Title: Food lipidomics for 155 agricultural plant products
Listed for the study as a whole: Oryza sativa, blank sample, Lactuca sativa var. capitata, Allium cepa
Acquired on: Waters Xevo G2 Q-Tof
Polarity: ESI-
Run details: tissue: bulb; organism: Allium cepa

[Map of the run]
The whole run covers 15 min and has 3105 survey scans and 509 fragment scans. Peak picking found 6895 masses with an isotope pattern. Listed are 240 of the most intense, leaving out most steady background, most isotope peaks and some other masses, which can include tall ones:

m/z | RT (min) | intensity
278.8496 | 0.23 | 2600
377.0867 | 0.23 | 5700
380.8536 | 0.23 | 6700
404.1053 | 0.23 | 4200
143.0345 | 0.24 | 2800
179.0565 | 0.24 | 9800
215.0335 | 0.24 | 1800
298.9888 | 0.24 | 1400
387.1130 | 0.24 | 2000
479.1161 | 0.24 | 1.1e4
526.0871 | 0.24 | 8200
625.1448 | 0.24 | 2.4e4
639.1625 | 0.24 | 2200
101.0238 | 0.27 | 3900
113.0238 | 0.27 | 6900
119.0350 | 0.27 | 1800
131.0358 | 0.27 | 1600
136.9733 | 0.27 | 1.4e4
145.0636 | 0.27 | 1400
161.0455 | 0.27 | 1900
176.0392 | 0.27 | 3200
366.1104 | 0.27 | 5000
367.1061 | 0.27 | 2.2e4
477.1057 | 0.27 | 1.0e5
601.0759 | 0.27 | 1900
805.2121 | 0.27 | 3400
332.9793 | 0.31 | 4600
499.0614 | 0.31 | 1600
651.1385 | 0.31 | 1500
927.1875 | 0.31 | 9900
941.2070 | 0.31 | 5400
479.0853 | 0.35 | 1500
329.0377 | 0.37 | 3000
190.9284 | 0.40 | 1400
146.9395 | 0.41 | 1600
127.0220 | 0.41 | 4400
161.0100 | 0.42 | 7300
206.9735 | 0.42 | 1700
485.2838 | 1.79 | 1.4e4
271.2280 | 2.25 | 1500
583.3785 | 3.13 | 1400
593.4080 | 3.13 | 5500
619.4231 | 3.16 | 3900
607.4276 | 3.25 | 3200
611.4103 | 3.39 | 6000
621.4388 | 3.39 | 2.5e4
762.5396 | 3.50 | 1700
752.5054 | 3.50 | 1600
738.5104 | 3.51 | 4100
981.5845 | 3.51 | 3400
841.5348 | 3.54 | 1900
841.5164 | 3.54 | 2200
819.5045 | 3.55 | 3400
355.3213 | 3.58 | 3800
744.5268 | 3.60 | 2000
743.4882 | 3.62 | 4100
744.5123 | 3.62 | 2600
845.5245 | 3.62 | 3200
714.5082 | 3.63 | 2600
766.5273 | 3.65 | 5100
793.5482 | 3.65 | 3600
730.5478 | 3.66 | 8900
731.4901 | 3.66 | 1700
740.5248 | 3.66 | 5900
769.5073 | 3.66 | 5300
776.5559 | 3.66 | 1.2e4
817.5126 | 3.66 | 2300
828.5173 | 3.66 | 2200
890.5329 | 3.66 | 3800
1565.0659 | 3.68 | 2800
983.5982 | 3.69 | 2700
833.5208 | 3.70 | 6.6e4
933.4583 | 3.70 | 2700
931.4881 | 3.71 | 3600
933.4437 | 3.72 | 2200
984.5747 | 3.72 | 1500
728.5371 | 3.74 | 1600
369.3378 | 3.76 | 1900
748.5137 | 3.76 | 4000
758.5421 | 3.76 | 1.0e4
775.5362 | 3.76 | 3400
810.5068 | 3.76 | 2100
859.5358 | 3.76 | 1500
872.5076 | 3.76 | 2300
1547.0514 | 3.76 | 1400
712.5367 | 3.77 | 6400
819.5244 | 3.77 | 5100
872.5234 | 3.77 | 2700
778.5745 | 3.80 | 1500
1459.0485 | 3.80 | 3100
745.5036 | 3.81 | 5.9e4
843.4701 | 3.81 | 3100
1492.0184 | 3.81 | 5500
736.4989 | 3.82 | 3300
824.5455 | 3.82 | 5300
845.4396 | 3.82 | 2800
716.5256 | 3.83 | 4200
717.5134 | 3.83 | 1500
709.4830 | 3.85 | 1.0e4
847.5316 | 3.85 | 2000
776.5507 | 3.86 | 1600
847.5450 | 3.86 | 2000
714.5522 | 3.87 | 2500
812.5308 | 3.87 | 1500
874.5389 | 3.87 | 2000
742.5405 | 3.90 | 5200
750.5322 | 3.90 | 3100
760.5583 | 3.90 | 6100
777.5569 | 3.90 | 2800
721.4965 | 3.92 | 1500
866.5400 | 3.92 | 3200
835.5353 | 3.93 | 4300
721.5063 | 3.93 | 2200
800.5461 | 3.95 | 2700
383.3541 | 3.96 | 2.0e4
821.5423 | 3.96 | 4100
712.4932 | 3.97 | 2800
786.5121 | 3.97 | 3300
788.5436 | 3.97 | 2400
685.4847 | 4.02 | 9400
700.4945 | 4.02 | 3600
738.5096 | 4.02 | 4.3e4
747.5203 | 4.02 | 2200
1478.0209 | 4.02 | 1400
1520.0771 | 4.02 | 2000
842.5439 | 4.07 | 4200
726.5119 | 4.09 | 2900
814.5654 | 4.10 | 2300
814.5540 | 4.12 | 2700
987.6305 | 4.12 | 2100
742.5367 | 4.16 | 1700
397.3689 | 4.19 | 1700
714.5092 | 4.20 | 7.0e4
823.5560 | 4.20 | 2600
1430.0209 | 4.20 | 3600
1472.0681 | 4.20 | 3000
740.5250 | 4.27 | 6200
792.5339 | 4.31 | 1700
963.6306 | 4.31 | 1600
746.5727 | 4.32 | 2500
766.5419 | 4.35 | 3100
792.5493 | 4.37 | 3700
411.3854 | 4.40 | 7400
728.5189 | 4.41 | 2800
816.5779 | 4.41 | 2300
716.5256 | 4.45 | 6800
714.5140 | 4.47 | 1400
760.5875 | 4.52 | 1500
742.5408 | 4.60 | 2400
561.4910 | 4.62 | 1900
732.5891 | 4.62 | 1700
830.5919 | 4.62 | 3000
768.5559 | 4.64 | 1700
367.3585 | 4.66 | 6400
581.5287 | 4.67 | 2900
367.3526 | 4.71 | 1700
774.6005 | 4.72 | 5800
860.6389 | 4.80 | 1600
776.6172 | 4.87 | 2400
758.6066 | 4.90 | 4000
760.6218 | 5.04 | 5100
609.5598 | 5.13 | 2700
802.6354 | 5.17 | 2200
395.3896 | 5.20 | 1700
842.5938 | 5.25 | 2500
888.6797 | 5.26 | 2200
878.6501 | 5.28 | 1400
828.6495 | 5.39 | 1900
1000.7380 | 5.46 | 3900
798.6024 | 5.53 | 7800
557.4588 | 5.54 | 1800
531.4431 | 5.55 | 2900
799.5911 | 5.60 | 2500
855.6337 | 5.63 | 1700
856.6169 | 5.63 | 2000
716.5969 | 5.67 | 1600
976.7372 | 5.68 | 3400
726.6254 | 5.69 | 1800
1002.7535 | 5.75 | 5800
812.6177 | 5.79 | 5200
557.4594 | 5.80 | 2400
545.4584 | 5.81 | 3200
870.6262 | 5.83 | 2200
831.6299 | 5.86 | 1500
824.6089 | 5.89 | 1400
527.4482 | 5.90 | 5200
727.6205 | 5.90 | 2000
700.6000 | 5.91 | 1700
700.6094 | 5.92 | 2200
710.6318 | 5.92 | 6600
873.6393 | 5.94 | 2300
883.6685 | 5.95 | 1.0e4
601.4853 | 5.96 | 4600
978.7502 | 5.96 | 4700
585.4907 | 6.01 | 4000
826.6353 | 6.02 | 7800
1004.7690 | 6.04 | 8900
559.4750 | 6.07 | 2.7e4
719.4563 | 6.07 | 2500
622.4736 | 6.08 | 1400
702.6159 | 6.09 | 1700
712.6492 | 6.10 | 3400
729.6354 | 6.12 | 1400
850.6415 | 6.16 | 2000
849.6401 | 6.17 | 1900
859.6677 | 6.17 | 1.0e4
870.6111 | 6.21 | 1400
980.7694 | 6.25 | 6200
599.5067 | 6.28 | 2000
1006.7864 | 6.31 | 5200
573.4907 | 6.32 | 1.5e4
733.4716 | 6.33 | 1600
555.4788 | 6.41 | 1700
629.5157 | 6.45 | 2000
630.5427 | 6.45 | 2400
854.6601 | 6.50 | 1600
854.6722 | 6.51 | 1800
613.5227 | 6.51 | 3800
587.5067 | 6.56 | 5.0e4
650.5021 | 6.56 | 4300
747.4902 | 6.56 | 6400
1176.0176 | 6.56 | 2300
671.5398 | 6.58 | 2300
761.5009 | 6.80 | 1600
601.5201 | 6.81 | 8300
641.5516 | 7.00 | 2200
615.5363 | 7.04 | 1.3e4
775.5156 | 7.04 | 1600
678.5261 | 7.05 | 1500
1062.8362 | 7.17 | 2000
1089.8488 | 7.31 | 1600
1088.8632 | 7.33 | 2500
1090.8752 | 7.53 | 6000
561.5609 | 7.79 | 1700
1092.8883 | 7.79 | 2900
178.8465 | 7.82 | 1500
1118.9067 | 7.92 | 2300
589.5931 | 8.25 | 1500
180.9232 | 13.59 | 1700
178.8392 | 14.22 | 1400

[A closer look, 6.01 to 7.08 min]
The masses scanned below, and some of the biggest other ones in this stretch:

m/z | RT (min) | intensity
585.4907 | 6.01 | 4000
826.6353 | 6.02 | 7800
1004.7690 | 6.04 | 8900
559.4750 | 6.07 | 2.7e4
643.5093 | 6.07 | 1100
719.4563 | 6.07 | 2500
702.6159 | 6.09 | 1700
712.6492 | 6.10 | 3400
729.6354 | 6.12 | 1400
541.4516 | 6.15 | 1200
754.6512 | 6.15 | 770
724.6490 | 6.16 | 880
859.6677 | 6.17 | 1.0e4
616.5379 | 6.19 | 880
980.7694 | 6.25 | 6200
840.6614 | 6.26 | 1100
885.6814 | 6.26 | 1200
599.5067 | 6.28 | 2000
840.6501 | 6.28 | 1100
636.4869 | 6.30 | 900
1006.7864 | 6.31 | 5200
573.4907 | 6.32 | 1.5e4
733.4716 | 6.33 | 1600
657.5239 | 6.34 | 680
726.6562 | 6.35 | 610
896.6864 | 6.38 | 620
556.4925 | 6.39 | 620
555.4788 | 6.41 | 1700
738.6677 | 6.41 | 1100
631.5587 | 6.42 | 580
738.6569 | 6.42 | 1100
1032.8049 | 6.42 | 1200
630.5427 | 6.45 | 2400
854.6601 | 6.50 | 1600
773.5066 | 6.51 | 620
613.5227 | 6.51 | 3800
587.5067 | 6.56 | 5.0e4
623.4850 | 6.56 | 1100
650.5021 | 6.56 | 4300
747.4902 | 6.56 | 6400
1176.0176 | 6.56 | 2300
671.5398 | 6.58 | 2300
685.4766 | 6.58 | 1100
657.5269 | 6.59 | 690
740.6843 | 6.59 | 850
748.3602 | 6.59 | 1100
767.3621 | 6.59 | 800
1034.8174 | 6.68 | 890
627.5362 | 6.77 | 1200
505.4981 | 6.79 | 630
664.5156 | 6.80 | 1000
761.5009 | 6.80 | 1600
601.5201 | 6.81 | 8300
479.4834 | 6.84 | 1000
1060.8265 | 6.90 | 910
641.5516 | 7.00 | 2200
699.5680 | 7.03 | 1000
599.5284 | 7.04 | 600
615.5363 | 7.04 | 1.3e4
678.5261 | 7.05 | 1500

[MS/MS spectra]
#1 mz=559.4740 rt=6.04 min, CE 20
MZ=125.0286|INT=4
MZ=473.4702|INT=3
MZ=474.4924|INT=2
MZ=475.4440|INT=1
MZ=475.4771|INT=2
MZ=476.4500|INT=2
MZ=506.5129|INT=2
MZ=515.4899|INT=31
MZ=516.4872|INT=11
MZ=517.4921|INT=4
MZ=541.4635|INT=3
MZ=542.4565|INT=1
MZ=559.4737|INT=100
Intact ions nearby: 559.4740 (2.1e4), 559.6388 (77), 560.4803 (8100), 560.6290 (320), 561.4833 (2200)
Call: Ion formula C36H63O4-; adduct and structure open. A better scan would help confirm this.

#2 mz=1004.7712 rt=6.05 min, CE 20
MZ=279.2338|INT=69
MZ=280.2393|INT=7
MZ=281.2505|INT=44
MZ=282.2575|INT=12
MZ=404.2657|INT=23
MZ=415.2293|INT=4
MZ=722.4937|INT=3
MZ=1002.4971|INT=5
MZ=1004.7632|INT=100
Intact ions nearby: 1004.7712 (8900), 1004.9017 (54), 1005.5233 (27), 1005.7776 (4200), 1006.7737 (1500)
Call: Ion C59H107NO9P-, likely [M-H]- of C59H108NO9P; structure open. (p = 0.84).
Possible structures for C59H108NO9P [M-H]- (probability): 21% CCCCCCC=CC=CCCCCCCCC(=O)OCC(COP(=O)(O)OCCNC(=O)CCCCCCCCCC=CCCCCCC)OC(=O)CCCCCCCC=CCCCCCCCC | 79% not listed

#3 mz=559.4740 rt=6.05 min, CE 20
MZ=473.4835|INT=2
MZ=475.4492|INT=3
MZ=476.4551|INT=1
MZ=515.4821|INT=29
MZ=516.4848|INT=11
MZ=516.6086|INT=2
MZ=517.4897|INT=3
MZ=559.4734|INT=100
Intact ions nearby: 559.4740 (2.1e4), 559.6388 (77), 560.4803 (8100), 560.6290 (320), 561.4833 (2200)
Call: Ion C36H63O4-, likely [M-H]- of C36H64O4; structure open. A better scan would help confirm this. (p = 0.91)

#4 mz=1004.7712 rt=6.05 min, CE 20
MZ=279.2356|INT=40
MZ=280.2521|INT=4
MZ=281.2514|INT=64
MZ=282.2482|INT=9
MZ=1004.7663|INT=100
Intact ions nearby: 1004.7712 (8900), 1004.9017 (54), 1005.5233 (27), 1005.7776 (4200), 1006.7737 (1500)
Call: Tentative composition C59H107NO9P-.

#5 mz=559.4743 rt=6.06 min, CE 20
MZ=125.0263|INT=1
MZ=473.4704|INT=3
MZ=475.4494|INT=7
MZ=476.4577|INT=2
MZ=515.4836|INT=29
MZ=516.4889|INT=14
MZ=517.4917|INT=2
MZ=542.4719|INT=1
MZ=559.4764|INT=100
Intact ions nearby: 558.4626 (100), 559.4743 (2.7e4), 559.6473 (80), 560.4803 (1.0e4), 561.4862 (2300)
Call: Ion C36H63O4-, likely [M-H]- of C36H64O4; structure open. (p = 0.98) Likely class: Organooxygen compounds.

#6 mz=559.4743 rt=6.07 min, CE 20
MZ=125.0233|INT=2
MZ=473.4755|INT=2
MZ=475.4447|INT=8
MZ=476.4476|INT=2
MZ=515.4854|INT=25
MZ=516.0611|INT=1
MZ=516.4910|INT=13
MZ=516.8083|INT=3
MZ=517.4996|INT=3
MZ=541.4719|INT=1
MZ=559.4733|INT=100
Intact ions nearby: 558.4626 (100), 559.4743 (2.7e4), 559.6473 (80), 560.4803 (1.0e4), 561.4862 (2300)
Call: Ion formula C36H63O4-; adduct and structure open. A better scan would help confirm this.

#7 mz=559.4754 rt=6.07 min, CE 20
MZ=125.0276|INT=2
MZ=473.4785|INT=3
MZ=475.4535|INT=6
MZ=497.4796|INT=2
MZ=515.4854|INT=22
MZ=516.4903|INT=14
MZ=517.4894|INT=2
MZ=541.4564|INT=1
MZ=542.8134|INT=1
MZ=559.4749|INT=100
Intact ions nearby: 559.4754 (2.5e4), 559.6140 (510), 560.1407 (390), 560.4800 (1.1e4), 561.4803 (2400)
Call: Ion C36H63O4-, likely [M-H]- of C36H64O4; structure open. A better scan would help confirm this. (p = 0.91)

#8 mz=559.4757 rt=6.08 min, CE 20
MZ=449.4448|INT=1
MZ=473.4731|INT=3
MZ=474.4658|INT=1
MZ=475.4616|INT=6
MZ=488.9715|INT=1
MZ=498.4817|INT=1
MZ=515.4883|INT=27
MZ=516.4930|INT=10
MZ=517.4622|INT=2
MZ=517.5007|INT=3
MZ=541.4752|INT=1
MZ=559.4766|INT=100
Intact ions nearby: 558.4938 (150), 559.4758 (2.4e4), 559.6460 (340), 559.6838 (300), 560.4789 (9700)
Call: Ion formula C36H63O4-; adduct and structure open. A better scan would help confirm this.

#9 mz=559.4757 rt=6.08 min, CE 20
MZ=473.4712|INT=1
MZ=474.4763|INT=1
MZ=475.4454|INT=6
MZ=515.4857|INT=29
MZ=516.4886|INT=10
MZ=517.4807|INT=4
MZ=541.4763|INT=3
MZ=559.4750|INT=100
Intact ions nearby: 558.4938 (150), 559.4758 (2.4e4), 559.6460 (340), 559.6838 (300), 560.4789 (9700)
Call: Ion C36H63O4-, likely [M-H]- of C36H64O4; structure open. A better scan would help confirm this. (p = 0.91)

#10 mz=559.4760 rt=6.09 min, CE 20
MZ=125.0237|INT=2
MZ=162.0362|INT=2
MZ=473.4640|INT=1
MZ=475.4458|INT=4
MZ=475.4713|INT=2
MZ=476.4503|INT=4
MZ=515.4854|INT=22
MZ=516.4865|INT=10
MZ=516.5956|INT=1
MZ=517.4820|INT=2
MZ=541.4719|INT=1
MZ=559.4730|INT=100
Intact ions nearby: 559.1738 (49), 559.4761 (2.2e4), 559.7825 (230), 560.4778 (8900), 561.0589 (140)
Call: Ion C36H63O4-, likely [M-H]- of C36H64O4; structure open. (p = 0.92) Likely class: Organooxygen compounds. A better scan would help confirm this.

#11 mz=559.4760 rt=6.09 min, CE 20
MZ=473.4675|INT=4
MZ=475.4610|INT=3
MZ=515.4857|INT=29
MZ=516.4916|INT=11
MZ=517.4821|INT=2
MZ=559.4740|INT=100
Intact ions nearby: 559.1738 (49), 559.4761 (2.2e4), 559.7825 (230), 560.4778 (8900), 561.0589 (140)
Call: Ion C36H63O4-, likely [M-H]- of C36H64O4; structure open. A better scan would help confirm this. (p = 0.91)

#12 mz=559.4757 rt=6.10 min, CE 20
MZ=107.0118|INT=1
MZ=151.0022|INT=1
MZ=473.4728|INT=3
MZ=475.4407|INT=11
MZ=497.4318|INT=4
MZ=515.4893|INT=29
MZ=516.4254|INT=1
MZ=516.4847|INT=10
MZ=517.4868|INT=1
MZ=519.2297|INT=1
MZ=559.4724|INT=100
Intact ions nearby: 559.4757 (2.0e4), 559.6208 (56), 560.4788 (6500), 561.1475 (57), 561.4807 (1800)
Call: Ion formula C36H63O4-; adduct and structure open. A better scan would help confirm this.

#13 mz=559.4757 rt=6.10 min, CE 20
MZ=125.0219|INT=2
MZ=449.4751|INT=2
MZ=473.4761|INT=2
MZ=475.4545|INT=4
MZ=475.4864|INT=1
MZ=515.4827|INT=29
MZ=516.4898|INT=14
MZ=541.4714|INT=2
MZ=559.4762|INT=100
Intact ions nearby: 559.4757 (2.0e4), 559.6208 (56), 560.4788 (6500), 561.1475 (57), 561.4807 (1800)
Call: Ion C36H63O4-, likely [M-H]- of C36H64O4; structure open. (p = 0.96) Likely class: Organooxygen compounds.

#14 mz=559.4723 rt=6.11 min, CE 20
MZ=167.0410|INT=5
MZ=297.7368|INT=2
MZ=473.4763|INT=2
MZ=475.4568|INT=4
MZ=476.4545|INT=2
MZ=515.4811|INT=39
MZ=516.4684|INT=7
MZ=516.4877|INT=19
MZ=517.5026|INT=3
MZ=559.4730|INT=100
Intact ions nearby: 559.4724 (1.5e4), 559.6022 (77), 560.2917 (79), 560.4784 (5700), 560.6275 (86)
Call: Ion C36H63O4-, likely [M-H]- of C36H64O4; structure open. A better scan would help confirm this. (p = 0.91)

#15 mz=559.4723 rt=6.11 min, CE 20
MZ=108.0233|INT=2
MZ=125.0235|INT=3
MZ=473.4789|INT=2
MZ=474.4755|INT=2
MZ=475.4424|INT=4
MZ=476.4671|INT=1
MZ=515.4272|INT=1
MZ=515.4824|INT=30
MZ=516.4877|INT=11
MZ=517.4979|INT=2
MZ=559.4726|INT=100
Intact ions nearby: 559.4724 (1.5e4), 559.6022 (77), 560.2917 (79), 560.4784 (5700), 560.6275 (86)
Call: Ion C36H63O4-, likely [M-H]- of C36H64O4; structure open. A better scan would help confirm this. (p = 0.91)

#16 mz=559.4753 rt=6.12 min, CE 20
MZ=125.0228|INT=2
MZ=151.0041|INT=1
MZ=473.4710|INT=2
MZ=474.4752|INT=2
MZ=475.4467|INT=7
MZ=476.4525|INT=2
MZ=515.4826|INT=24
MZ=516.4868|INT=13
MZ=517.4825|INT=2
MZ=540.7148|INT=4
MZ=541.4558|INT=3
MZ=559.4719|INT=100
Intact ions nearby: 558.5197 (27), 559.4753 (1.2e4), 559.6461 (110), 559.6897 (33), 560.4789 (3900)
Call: Ion formula C36H63O4-; adduct and structure open. A better scan would help confirm this.

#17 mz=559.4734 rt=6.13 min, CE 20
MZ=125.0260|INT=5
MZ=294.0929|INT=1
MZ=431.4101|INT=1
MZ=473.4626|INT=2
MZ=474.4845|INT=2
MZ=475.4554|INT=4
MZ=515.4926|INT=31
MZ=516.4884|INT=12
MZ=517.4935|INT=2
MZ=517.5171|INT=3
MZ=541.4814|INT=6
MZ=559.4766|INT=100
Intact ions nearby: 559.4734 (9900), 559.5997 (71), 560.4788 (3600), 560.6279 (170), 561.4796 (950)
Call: Ion formula C36H63O4-; adduct and structure open. A better scan would help confirm this.

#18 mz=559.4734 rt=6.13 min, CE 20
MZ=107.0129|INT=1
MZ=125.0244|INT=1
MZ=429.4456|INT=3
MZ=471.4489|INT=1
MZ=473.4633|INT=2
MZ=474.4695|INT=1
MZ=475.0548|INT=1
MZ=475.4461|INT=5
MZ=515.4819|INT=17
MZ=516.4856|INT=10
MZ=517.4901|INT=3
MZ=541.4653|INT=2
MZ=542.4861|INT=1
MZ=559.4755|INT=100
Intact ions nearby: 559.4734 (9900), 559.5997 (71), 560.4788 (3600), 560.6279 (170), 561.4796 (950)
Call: Ion C36H63O4-, likely [M-H]- of C36H64O4; structure open. (p = 0.95) Likely class: Organooxygen compounds.

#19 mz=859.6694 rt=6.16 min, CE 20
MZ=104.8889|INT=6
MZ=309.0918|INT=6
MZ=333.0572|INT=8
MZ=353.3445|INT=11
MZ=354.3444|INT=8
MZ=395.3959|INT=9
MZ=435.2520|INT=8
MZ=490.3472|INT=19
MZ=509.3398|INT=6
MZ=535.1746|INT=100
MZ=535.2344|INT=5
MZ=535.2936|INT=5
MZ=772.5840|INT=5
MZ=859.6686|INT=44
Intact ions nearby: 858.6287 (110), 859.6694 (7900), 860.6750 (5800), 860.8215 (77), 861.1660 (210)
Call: Tentative composition C52H91O9-. A better scan would help confirm this. Some main peaks are unassigned, so the spectrum may be mixed.

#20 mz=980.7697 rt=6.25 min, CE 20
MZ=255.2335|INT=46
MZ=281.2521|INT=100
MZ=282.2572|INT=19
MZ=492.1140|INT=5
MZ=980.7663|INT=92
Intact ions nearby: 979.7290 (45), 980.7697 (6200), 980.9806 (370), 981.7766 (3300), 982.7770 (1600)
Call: Tentative composition C57H107NO9P-.

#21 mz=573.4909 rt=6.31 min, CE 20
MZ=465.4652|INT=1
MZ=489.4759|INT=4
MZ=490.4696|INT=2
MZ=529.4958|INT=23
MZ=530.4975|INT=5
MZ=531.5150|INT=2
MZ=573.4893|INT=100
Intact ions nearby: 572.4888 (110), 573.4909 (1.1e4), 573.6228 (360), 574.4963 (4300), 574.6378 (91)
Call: Ion C37H65O4-, likely [M-H]- of C37H66O4; structure open. (p = 0.96).
Possible structures for C37H66O4 [M-H]- (probability): 15% CCCCCCCCCCCCCCCCCCCCCCCCCCCCCCC(=O)c1c(O)cc(O)cc1O (in silico) | 85% not listed

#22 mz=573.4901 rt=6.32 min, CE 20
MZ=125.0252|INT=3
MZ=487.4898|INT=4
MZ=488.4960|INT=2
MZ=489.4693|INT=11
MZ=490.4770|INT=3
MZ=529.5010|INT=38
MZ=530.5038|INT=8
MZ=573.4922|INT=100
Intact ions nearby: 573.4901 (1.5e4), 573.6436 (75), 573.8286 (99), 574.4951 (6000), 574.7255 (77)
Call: Tentative composition C37H65O4-. A better scan would help confirm this. (p = 0.74)

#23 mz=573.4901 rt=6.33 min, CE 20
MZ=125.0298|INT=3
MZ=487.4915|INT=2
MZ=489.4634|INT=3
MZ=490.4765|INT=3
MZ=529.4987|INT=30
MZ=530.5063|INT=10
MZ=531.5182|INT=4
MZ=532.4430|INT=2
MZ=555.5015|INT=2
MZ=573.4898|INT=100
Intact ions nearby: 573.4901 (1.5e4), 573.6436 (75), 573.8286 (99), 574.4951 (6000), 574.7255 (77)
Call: Tentative composition C37H65O4-. A better scan would help confirm this. (p = 0.74)

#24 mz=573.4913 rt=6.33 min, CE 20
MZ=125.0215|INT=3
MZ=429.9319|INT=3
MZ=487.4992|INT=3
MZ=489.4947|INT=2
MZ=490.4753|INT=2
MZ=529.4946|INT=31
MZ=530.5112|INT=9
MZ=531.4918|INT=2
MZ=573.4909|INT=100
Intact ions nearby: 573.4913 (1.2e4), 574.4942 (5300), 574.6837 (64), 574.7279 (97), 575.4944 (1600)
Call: Tentative composition C37H65O4-. A better scan would help confirm this.

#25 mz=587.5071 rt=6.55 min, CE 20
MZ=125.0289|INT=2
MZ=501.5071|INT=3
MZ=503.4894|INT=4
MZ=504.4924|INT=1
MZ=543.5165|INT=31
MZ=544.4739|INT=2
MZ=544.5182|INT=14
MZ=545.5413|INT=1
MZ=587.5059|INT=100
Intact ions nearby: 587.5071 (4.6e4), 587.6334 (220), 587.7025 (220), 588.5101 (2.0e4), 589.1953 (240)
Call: Ion C38H67O4-, likely [M-H]- of C38H68O4; structure open. (p = 0.98). Likely class: Organooxygen compounds.
Possible structures for C38H68O4 [M-H]- (probability): 11% CCCCCCCCCCCCCCCCCCCCCCCCCCCCCCCC(=O)c1c(O)cc(O)cc1O (in silico) | 89% not listed

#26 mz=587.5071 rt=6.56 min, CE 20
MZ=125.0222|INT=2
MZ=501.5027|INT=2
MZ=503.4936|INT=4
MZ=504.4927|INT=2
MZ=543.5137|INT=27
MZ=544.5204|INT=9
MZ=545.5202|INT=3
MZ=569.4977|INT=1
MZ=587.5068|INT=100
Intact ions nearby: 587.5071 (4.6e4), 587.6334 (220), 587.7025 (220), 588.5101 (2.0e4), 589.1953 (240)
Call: Ion C38H67O4-, likely [M-H]- of C38H68O4; structure open. (p = 0.99). Likely class: Organooxygen compounds.
Possible structures for C38H68O4 [M-H]- (probability): 11% CCCCCCCCCCCCCCCCCCCCCCCCCCCCCCCC(=O)c1c(O)cc(O)cc1O (in silico) | 89% not listed

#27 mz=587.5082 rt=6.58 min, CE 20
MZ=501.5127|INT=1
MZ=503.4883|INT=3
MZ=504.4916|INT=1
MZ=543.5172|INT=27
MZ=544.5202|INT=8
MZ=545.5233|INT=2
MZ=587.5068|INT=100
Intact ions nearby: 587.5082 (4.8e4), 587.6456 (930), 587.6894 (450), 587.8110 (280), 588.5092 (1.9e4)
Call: Ion C38H67O4-, likely [M-H]- of C38H68O4; structure open. (p = 0.98). Likely class: Organooxygen compounds.
Possible structures for C38H68O4 [M-H]- (probability): 11% CCCCCCCCCCCCCCCCCCCCCCCCCCCCCCCC(=O)c1c(O)cc(O)cc1O (in silico) | 89% not listed

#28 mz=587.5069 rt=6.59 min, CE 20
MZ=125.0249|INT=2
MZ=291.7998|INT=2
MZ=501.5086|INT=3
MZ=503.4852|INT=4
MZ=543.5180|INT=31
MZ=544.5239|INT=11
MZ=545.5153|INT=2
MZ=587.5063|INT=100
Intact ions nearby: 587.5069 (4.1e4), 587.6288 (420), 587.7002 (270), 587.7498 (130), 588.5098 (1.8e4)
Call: Ion C38H67O4-, likely [M-H]- of C38H68O4; structure open. (p = 0.98). Likely class: Organooxygen compounds.
Possible structures for C38H68O4 [M-H]- (probability): 11% CCCCCCCCCCCCCCCCCCCCCCCCCCCCCCCC(=O)c1c(O)cc(O)cc1O (in silico) | 89% not listed

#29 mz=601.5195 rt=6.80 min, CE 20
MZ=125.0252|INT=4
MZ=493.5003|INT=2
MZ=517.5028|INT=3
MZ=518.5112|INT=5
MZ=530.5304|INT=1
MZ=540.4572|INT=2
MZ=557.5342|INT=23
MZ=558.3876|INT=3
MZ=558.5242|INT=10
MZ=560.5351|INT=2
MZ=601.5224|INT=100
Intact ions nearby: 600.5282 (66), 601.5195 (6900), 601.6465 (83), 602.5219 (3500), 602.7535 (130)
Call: Ion C39H69O4-, likely [M-H]- of C39H70O4; structure open. A better scan would help confirm this. (p = 0.91).
Possible structures for C39H70O4 [M-H]- (probability): 18% CCCCCCCCCCCCCCCCCCCCCCCCCCCCCCCCC(=O)c1c(O)cc(O)cc1O (in silico) | 82% not listed

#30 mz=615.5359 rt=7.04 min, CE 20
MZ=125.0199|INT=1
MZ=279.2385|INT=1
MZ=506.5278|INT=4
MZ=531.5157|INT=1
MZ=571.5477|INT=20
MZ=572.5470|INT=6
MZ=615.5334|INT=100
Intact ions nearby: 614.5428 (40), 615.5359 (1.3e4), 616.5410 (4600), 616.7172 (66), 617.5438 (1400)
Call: Tentative composition C40H71O4-. A better scan would help confirm this. (p = 0.74).
Possible structures for C40H72O4 [M-H]- (probability): 18% CC(CCCC(C)C1CCC(CCCC(C)CC(=O)O)C1)CCC(C)CCCC(C)C1CCC(C2CCC(CC(=O)O)C2)C1 | 6% 2,3-bis(octadec-1-enyl)but-2-enedioic acid, CCCCCCCCCCCCCCCCC=CC(C(=O)O)=C(C=CCCCCCCCCCCCCCCCC)C(=O)O | 76% not listed

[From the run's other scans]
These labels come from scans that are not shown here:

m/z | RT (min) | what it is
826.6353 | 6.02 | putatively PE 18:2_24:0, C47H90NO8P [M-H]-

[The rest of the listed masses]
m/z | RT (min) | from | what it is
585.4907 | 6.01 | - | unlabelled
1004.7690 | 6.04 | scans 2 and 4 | probably C59H108NO9P [M-H]-
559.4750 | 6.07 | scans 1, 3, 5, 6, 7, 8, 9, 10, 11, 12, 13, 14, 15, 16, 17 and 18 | probably C36H64O4 [M-H]-
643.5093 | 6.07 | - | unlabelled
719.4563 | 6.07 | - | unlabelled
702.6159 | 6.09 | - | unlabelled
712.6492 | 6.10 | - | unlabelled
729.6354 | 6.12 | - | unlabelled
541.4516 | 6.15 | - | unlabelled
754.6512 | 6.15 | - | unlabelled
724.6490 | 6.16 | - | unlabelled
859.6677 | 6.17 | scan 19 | tentatively C52H91O9- (the spectrum may be mixed)
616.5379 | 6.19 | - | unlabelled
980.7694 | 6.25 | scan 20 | tentatively C57H107NO9P-
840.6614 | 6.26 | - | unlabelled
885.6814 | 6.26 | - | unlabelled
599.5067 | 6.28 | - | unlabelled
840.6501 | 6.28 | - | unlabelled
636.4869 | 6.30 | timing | probably [M+NO3]- of the molecule that gives 573.4907 (C37H66O4)
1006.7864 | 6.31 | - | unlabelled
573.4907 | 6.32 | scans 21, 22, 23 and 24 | probably C37H66O4 [M-H]-
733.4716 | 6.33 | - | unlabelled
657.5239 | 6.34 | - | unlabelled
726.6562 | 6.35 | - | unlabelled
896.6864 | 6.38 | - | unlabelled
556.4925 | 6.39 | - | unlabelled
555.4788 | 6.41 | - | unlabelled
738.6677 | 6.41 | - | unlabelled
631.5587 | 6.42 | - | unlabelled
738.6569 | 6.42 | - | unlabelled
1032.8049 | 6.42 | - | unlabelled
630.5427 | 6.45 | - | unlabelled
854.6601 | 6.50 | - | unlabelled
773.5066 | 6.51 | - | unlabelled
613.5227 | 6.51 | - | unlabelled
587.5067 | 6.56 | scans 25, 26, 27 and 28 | probably C38H68O4 [M-H]-
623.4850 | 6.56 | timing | probably [M+Cl]- of the molecule that gives 587.5067 (C38H68O4)
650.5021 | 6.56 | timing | probably [M+NO3]- of the molecule that gives 587.5067 (C38H68O4)
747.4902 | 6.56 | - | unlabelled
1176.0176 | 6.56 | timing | probably [2M-H]- of the molecule that gives 587.5067 (C38H68O4)
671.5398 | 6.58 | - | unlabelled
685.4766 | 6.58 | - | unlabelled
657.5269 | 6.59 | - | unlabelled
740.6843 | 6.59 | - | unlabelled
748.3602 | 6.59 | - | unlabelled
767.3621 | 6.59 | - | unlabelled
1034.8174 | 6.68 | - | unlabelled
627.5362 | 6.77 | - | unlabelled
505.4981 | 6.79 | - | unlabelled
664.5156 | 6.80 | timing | probably [M+NO3]- of the molecule that gives 601.5201 (C39H70O4)
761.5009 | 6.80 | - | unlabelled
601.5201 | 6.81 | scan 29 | probably C39H70O4 [M-H]-
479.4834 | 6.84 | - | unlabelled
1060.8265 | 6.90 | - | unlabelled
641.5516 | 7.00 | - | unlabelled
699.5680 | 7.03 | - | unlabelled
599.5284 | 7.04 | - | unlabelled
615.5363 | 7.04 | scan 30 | tentatively C40H71O4-
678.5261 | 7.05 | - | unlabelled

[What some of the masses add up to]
- At 6.32 min, 2 masses probably come from one molecule, C37H66O4: 573.4907 [M-H]- and 636.4869 [M+NO3]-.
- At 6.56 min, 4 masses probably come from one molecule, C38H68O4: 587.5067 [M-H]-, 623.4850 [M+Cl]-, 650.5021 [M+NO3]- and 1176.0176 [2M-H]-.
- At 6.81 min, 2 masses probably come from one molecule, C39H70O4: 601.5201 [M-H]- and 664.5156 [M+NO3]-.